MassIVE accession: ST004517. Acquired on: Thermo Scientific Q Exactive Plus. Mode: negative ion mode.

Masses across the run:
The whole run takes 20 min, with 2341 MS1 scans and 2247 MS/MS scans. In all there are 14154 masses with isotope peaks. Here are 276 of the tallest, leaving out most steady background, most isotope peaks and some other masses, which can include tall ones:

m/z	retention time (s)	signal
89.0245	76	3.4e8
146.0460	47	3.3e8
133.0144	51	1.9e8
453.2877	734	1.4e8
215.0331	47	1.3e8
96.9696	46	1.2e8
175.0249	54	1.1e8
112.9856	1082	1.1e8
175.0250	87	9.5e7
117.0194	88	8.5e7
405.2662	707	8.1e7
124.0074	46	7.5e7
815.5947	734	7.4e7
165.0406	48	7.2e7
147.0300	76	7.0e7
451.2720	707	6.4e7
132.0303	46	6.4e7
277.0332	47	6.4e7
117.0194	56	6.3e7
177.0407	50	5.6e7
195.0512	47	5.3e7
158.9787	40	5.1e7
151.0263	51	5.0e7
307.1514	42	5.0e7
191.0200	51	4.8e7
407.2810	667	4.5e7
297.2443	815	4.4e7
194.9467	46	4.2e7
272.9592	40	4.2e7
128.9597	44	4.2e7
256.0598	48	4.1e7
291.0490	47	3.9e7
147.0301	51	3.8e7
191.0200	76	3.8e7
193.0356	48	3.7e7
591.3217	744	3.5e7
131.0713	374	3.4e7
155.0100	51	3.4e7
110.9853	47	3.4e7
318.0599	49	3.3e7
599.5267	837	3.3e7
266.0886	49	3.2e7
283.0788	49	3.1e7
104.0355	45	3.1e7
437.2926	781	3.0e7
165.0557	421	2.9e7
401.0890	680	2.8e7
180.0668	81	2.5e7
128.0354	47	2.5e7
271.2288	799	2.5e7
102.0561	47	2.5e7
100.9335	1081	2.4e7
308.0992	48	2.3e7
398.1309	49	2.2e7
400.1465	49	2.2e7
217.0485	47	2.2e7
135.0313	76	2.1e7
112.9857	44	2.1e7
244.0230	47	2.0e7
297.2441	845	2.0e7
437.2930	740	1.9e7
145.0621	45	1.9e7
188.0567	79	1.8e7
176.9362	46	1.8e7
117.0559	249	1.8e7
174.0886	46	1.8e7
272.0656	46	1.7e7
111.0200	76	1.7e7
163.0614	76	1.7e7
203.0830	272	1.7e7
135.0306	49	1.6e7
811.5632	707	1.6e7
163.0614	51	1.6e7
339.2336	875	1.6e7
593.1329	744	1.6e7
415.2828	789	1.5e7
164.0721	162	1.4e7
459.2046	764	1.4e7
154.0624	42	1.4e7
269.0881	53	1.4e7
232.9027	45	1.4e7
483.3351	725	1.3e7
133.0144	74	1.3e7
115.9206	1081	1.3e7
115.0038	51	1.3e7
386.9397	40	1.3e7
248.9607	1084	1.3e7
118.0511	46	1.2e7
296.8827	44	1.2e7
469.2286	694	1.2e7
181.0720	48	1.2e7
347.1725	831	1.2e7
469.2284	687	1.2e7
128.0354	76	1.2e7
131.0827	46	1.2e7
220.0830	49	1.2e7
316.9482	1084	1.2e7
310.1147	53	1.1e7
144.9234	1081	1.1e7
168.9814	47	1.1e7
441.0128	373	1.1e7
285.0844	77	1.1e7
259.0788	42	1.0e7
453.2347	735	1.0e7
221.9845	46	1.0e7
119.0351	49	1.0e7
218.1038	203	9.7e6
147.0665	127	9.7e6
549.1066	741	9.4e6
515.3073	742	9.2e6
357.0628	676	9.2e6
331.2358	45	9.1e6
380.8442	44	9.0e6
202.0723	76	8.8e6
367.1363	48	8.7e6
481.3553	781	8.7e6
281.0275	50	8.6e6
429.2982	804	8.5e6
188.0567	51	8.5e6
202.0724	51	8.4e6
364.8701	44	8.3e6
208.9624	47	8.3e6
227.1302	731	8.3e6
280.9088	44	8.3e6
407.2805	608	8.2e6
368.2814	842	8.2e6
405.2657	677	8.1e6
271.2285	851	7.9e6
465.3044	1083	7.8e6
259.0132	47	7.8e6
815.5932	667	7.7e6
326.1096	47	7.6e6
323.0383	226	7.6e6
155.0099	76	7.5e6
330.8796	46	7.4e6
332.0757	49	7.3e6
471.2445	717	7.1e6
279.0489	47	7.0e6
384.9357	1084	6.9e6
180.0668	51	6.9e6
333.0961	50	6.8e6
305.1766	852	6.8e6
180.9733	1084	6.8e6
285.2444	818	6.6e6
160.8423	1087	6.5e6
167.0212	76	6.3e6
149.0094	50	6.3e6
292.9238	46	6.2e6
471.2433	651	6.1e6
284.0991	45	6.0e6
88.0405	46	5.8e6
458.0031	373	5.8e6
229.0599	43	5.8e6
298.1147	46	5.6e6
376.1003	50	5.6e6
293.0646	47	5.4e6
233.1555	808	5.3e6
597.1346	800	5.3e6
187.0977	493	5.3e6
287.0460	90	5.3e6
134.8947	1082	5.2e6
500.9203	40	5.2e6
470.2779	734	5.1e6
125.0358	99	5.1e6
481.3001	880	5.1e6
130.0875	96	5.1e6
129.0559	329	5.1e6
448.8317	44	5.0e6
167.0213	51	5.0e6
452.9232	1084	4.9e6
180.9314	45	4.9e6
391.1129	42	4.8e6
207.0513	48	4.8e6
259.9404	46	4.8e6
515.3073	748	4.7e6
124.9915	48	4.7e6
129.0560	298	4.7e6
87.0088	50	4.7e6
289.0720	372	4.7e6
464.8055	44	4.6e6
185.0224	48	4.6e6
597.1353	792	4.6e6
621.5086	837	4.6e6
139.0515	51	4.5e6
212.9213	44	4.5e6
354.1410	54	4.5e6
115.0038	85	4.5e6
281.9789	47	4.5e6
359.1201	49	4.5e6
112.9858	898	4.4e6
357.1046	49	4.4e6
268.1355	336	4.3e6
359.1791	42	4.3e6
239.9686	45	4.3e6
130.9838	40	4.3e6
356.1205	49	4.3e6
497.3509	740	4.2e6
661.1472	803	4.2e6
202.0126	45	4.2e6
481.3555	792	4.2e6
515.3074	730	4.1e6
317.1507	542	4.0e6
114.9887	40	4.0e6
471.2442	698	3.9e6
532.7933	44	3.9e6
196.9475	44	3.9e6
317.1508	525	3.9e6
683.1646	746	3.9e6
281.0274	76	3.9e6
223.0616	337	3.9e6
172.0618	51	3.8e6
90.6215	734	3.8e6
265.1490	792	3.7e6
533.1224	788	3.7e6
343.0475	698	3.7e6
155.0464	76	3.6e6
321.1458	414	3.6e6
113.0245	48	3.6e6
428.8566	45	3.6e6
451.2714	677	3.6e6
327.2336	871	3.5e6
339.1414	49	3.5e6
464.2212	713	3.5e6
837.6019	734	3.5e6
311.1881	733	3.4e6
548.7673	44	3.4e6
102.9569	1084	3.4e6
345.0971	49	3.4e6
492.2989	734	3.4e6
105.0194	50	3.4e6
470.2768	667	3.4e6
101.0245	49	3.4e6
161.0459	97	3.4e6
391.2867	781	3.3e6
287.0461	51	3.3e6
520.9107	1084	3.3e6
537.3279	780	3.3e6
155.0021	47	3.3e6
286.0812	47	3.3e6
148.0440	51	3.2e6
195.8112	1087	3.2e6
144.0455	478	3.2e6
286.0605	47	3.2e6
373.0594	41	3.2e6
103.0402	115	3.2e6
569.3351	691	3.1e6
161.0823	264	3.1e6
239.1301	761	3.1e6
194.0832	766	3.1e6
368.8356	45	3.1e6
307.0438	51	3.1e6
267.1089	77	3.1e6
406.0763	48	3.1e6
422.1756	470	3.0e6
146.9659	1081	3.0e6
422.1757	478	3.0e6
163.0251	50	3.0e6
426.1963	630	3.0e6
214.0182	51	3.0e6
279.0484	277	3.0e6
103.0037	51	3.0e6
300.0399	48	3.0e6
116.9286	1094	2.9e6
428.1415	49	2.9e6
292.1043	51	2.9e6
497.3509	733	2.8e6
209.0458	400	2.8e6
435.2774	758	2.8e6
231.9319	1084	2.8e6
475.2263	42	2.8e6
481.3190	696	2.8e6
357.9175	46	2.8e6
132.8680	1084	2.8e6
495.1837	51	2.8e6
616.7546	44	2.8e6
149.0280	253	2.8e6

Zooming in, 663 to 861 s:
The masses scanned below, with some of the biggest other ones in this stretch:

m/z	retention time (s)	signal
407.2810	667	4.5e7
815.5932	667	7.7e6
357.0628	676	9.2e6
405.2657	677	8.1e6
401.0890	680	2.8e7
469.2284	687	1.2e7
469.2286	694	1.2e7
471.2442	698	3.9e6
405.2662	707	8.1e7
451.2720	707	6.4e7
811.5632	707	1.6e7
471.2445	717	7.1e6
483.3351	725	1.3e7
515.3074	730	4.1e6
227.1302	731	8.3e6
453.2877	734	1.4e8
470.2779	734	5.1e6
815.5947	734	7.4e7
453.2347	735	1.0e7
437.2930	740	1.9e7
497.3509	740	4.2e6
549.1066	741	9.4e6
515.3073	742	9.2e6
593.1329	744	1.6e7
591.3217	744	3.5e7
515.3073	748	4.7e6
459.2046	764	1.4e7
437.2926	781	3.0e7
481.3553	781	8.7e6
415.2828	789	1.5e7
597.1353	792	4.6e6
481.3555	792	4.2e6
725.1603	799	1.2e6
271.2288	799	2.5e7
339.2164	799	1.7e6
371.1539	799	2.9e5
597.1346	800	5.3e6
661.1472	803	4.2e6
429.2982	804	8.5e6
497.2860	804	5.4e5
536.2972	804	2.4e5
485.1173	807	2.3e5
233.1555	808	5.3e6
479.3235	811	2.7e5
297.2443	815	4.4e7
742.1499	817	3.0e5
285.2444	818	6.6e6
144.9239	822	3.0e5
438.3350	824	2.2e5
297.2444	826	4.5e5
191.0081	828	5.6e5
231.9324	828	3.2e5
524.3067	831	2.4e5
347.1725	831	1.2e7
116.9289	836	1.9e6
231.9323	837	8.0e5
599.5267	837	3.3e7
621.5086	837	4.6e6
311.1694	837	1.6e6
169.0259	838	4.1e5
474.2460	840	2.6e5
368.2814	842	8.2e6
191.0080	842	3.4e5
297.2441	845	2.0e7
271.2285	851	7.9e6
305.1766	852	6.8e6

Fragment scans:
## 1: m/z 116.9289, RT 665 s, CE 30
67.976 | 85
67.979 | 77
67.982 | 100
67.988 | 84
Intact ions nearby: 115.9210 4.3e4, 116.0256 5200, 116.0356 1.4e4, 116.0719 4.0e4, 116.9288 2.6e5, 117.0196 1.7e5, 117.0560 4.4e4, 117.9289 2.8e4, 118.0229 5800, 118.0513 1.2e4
Reads as inorganic or metal-containing ion.

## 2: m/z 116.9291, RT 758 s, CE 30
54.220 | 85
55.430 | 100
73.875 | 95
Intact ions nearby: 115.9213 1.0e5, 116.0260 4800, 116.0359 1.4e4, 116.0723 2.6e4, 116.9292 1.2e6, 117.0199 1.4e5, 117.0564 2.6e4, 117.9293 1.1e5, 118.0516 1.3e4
Reads as inorganic or metal-containing ion. A better scan would help confirm this.

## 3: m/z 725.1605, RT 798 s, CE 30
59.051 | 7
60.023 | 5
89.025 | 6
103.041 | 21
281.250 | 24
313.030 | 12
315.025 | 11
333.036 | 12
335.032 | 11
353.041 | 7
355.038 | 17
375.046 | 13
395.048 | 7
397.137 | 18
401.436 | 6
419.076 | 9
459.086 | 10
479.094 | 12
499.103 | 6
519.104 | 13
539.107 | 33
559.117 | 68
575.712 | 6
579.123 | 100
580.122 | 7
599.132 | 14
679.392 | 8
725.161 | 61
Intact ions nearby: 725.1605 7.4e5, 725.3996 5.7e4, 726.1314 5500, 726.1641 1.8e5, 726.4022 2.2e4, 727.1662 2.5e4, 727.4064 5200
Tentative formulas, best first: C41H29N2O9S- 0.41.

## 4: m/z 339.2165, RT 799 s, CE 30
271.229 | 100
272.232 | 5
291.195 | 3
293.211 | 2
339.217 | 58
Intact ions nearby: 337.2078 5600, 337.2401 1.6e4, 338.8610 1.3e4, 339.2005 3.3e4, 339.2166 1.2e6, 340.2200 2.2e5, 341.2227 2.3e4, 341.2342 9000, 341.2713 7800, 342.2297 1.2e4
Likely formula C16H32O3 ([M-H+HCOONa]-, ion C17H32NaO5-). This ion alone may not settle the call.
Peak assignments:
m/z 271.229 C16H31O3- (loss of CHNaO2)
m/z 339.217 precursor

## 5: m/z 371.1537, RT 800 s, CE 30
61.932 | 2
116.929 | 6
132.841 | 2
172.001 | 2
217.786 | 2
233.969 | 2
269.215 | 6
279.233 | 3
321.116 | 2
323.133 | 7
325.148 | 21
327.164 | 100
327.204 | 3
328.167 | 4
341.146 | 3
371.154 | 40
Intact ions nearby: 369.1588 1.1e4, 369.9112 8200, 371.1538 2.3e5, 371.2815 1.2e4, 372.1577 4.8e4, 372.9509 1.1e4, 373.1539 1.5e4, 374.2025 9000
Mass differences fit CO2 to 327.164, CH2O2 to 325.148. Tentative formulas, best first: C18H27O6S- 0.82; C21H24ClN2O2- 0.12. If C18H27O6S-: assigned product ions: 327.164 C17H27O4S-, 325.148 C17H25O4S-, 323.133 C17H23O4S-.

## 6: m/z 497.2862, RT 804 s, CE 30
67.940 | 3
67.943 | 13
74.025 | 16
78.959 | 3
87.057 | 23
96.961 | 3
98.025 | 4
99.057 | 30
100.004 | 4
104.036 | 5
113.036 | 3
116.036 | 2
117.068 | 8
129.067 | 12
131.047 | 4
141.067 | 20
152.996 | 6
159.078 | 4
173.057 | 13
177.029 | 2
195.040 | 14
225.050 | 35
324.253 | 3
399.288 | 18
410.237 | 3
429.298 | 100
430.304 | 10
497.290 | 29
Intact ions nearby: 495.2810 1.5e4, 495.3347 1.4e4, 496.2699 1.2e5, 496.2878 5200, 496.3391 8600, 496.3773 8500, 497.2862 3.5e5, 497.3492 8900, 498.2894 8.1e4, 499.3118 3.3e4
Unassigned.

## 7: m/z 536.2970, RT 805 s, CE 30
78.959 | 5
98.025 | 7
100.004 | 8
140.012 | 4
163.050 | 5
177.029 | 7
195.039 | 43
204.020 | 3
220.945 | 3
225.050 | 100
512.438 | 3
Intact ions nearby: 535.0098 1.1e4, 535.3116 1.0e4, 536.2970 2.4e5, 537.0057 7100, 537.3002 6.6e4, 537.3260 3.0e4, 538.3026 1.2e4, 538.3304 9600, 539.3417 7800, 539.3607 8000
Unknown.

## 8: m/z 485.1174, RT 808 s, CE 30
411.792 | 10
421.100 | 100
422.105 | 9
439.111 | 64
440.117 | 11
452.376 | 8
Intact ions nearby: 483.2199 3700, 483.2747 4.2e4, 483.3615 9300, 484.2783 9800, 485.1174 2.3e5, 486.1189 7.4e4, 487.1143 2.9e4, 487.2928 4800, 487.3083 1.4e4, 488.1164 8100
Mass differences fit CH2O2 to 439.111, CH2O2 + H2O to 421.100.

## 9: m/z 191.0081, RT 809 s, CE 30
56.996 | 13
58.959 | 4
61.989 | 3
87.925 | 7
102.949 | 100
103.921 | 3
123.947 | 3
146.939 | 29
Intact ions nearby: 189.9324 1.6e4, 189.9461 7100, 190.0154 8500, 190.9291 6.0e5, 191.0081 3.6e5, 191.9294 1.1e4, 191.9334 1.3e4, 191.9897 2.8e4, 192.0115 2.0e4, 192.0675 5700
Tentative composition C6H4N2NaO4-. This ion alone may not settle the call. Much of the strong signal is not assigned to this ion. The spectrum may be mixed.

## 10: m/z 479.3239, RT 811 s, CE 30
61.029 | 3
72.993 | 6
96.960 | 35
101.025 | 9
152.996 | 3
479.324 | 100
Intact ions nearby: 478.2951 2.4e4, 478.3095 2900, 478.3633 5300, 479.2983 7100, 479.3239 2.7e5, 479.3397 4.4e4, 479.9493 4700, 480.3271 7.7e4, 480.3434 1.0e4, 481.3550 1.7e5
Tentative formulas, best first: C25H51O4S2- 0.36.

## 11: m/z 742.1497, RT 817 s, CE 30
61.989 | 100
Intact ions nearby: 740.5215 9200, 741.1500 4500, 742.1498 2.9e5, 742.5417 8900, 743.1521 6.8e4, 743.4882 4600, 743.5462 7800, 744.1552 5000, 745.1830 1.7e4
Unknown.

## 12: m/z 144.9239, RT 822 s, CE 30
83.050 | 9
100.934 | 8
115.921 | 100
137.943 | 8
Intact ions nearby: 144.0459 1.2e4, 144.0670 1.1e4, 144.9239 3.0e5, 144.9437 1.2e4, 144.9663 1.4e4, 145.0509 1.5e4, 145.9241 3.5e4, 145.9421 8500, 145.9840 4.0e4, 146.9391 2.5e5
Reads as inorganic or metal-containing ion.

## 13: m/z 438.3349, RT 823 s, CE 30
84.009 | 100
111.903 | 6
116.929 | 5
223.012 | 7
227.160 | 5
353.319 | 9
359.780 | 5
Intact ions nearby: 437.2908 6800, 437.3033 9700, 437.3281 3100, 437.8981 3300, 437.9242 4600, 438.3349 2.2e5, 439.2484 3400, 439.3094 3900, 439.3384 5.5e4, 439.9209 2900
Tentative formulas, best first: C24H44N3O4- 0.13.

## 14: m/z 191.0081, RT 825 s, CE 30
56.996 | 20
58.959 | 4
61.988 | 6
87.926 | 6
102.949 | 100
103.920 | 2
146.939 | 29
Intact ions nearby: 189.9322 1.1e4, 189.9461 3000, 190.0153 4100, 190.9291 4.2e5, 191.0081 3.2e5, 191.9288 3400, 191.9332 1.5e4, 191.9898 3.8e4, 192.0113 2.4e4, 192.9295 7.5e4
Tentative composition C6H4N2NaO4-. This ion alone may not settle the call. Much of the strong signal is not assigned to this ion. The spectrum may be mixed.

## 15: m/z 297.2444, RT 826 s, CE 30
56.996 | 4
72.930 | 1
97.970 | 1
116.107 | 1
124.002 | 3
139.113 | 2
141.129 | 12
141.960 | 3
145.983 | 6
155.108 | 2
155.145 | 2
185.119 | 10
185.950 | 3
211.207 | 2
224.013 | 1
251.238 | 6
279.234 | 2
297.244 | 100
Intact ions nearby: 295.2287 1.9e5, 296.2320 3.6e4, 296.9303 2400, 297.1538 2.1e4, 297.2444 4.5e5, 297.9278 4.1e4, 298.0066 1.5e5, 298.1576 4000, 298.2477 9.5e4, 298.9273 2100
The ion is C18H33O3-. Class: Fatty Acyls.
Peak assignments:
m/z 139.113 C9H15O-
m/z 141.129 C9H17O-
m/z 155.108 C9H15O2-
m/z 155.145 C10H19O-
m/z 185.119 C10H17O3-
m/z 211.207 C14H27O- (loss of C4H6O2)
m/z 251.238 C17H31O- (loss of CH2O2)
m/z 279.234 C18H31O2- (loss of H2O)
m/z 297.244 precursor

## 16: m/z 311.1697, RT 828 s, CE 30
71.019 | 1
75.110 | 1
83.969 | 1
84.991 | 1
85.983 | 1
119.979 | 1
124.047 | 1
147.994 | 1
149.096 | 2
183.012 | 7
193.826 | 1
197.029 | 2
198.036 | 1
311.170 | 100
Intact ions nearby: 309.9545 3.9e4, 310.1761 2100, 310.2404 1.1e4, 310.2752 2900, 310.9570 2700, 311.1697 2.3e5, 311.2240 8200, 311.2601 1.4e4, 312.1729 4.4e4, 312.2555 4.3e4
Tentative composition C17H27O3S-.
Peak assignments:
m/z 149.096 C10H13O-
m/z 183.012 C8H7O3S-
m/z 197.029 C9H9O3S-
m/z 198.036 C9H10O3S-•
m/z 311.170 precursor
Structure candidates for C17H28O3S [M-H]-, most likely first:
C11-LAS, CCCCCCC(CCCC)c1ccc(S(=O)(=O)O)cc1 0.11
4-undecan-3-ylbenzenesulfonic acid, CCCCCCCCC(CC)c1ccc(S(=O)(=O)O)cc1 0.05
4-undecylbenzenesulfonic acid, CCCCCCCCCCCc1ccc(S(=O)(=O)O)cc1 0.05
something else 0.79

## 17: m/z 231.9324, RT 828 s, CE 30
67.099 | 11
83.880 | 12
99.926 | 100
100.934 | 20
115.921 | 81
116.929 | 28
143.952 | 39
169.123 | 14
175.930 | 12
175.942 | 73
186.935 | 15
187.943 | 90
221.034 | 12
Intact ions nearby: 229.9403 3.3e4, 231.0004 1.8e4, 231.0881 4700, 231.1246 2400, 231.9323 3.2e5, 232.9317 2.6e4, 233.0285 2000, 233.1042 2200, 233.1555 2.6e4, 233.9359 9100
Reads as inorganic or metal-containing ion.

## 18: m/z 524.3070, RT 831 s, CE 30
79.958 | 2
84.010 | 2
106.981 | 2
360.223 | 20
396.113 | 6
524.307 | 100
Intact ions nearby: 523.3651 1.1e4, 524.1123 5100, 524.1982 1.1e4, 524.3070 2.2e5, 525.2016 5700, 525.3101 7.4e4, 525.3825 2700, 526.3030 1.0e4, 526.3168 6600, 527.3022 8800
Likely formula C28H47NO6S ([M-H]-, ion C28H46NO6S-). A better scan would help confirm this.
Peak assignments:
m/z 84.010 C3H2NO2-
m/z 106.981 C2H3O3S-
m/z 360.223 C18H34NO4S-
m/z 524.307 precursor

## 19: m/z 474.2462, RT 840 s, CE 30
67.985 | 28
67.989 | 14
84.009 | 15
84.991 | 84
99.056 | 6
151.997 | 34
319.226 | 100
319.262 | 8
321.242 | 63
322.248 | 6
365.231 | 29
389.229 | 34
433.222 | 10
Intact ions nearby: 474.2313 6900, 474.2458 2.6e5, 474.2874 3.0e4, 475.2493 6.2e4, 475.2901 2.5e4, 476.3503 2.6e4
Unassigned.

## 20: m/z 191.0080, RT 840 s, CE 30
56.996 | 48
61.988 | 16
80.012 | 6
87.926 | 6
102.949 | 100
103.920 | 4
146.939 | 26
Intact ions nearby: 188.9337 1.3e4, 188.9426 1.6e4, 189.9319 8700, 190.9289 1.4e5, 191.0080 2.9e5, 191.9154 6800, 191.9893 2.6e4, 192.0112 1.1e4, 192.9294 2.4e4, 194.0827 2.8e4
Tentative composition C6H4N2NaO4-. This ion alone may not settle the call. Much of the strong signal is not assigned to this ion.

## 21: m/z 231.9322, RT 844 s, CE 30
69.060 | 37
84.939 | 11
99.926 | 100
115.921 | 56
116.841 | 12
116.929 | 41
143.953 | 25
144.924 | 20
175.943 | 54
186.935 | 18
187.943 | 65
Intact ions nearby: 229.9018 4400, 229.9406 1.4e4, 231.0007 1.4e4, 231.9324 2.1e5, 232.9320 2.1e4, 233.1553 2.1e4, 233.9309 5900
Reads as inorganic or metal-containing ion.

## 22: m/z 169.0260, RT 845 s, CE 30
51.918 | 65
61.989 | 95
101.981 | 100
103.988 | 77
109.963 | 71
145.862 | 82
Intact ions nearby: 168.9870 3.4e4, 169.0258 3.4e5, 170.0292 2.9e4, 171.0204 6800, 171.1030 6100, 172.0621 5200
Tentative composition C6H5N2O4-. Much of the strong signal is not assigned to this ion.

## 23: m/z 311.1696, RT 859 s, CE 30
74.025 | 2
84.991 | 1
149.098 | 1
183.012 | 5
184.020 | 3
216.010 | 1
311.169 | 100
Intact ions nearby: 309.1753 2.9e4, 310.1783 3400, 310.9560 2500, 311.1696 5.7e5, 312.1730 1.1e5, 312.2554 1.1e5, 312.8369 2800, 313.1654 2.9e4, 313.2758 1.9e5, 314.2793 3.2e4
Likely formula C17H28O3S ([M-H]-, ion C17H27O3S-). Class: Benzene and substituted derivatives.
Peak assignments:
m/z 149.098 C10H13O-
m/z 183.012 C8H7O3S-
m/z 184.020 C8H8O3S-•
m/z 311.169 precursor
Structure candidates for C17H28O3S [M-H]-, most likely first:
4-undecylbenzenesulfonic acid, CCCCCCCCCCCc1ccc(S(=O)(=O)O)cc1 0.11
4-undecan-3-ylbenzenesulfonic acid, CCCCCCCCC(CC)c1ccc(S(=O)(=O)O)cc1 0.08
4-undecan-4-ylbenzenesulfonic acid, CCCCCCCC(CCC)c1ccc(S(=O)(=O)O)cc1 (in silico) 0.03
something else 0.78

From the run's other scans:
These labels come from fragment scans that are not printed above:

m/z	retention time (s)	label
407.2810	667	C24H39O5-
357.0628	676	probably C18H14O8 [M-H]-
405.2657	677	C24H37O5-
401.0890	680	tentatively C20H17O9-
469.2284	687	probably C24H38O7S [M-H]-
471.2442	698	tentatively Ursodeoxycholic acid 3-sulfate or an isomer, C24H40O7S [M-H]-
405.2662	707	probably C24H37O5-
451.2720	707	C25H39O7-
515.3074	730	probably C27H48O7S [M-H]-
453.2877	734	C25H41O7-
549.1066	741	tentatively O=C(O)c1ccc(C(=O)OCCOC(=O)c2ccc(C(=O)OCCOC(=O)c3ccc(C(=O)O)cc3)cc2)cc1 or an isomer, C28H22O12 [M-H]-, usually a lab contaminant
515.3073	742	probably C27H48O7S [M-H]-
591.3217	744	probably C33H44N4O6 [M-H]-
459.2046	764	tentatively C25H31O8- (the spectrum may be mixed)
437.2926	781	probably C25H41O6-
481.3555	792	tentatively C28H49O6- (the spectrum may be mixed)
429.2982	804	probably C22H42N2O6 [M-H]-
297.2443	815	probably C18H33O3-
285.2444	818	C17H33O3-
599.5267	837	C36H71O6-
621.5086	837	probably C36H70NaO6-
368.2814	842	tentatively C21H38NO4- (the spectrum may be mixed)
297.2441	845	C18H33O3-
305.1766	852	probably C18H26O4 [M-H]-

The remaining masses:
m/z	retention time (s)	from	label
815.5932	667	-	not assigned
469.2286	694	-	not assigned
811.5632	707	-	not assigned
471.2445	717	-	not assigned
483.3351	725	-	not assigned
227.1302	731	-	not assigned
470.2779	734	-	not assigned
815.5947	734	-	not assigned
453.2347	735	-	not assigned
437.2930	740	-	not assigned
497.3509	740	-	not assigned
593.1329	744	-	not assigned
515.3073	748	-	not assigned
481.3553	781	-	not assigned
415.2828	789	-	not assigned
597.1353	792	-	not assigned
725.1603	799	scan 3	not assigned
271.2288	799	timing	probably [M-H]- of the molecule that gives 339.2164 (C16H32O3)
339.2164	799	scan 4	probably C16H32O3 [M-H+HCOONa]-
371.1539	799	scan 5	not assigned
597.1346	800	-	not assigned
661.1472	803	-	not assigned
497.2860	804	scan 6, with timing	probably [M-H+HCOONa]- of the molecule that gives 429.2982 (C22H42N2O6)
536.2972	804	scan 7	not assigned
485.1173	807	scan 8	not assigned
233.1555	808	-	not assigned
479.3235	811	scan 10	not assigned
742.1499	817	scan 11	not assigned
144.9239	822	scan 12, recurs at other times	probably an inorganic or metal-containing ion (perhaps background, or a peak's tail)
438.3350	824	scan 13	not assigned
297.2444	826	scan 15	C18H33O3-
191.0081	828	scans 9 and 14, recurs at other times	tentatively C6H4N2NaO4- (the spectrum may be mixed) (perhaps background, or a peak's tail)
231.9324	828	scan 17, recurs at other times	probably an inorganic or metal-containing ion (perhaps background, or a peak's tail)
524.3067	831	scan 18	probably C28H47NO6S [M-H]-
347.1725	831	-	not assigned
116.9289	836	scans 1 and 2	probably an inorganic or metal-containing ion
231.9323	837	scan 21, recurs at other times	probably an inorganic or metal-containing ion (perhaps background, or a peak's tail)
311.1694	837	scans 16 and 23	probably C17H28O3S [M-H]-
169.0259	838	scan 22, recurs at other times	tentatively C6H5N2O4- (the spectrum may be mixed) (perhaps background, or a peak's tail)
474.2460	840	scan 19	not assigned
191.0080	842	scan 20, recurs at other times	tentatively C6H4N2NaO4- (the spectrum may be mixed) (perhaps background, or a peak's tail)
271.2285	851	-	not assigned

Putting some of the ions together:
- At 799 s, 2 masses probably come from one molecule, C16H32O3: 339.2164 [M-H+HCOONa]- and 271.2288 [M-H]-.
- At 804 s, 2 masses probably come from one molecule, C22H42N2O6: 429.2982 [M-H]- and 497.2860 [M-H+HCOONa]-.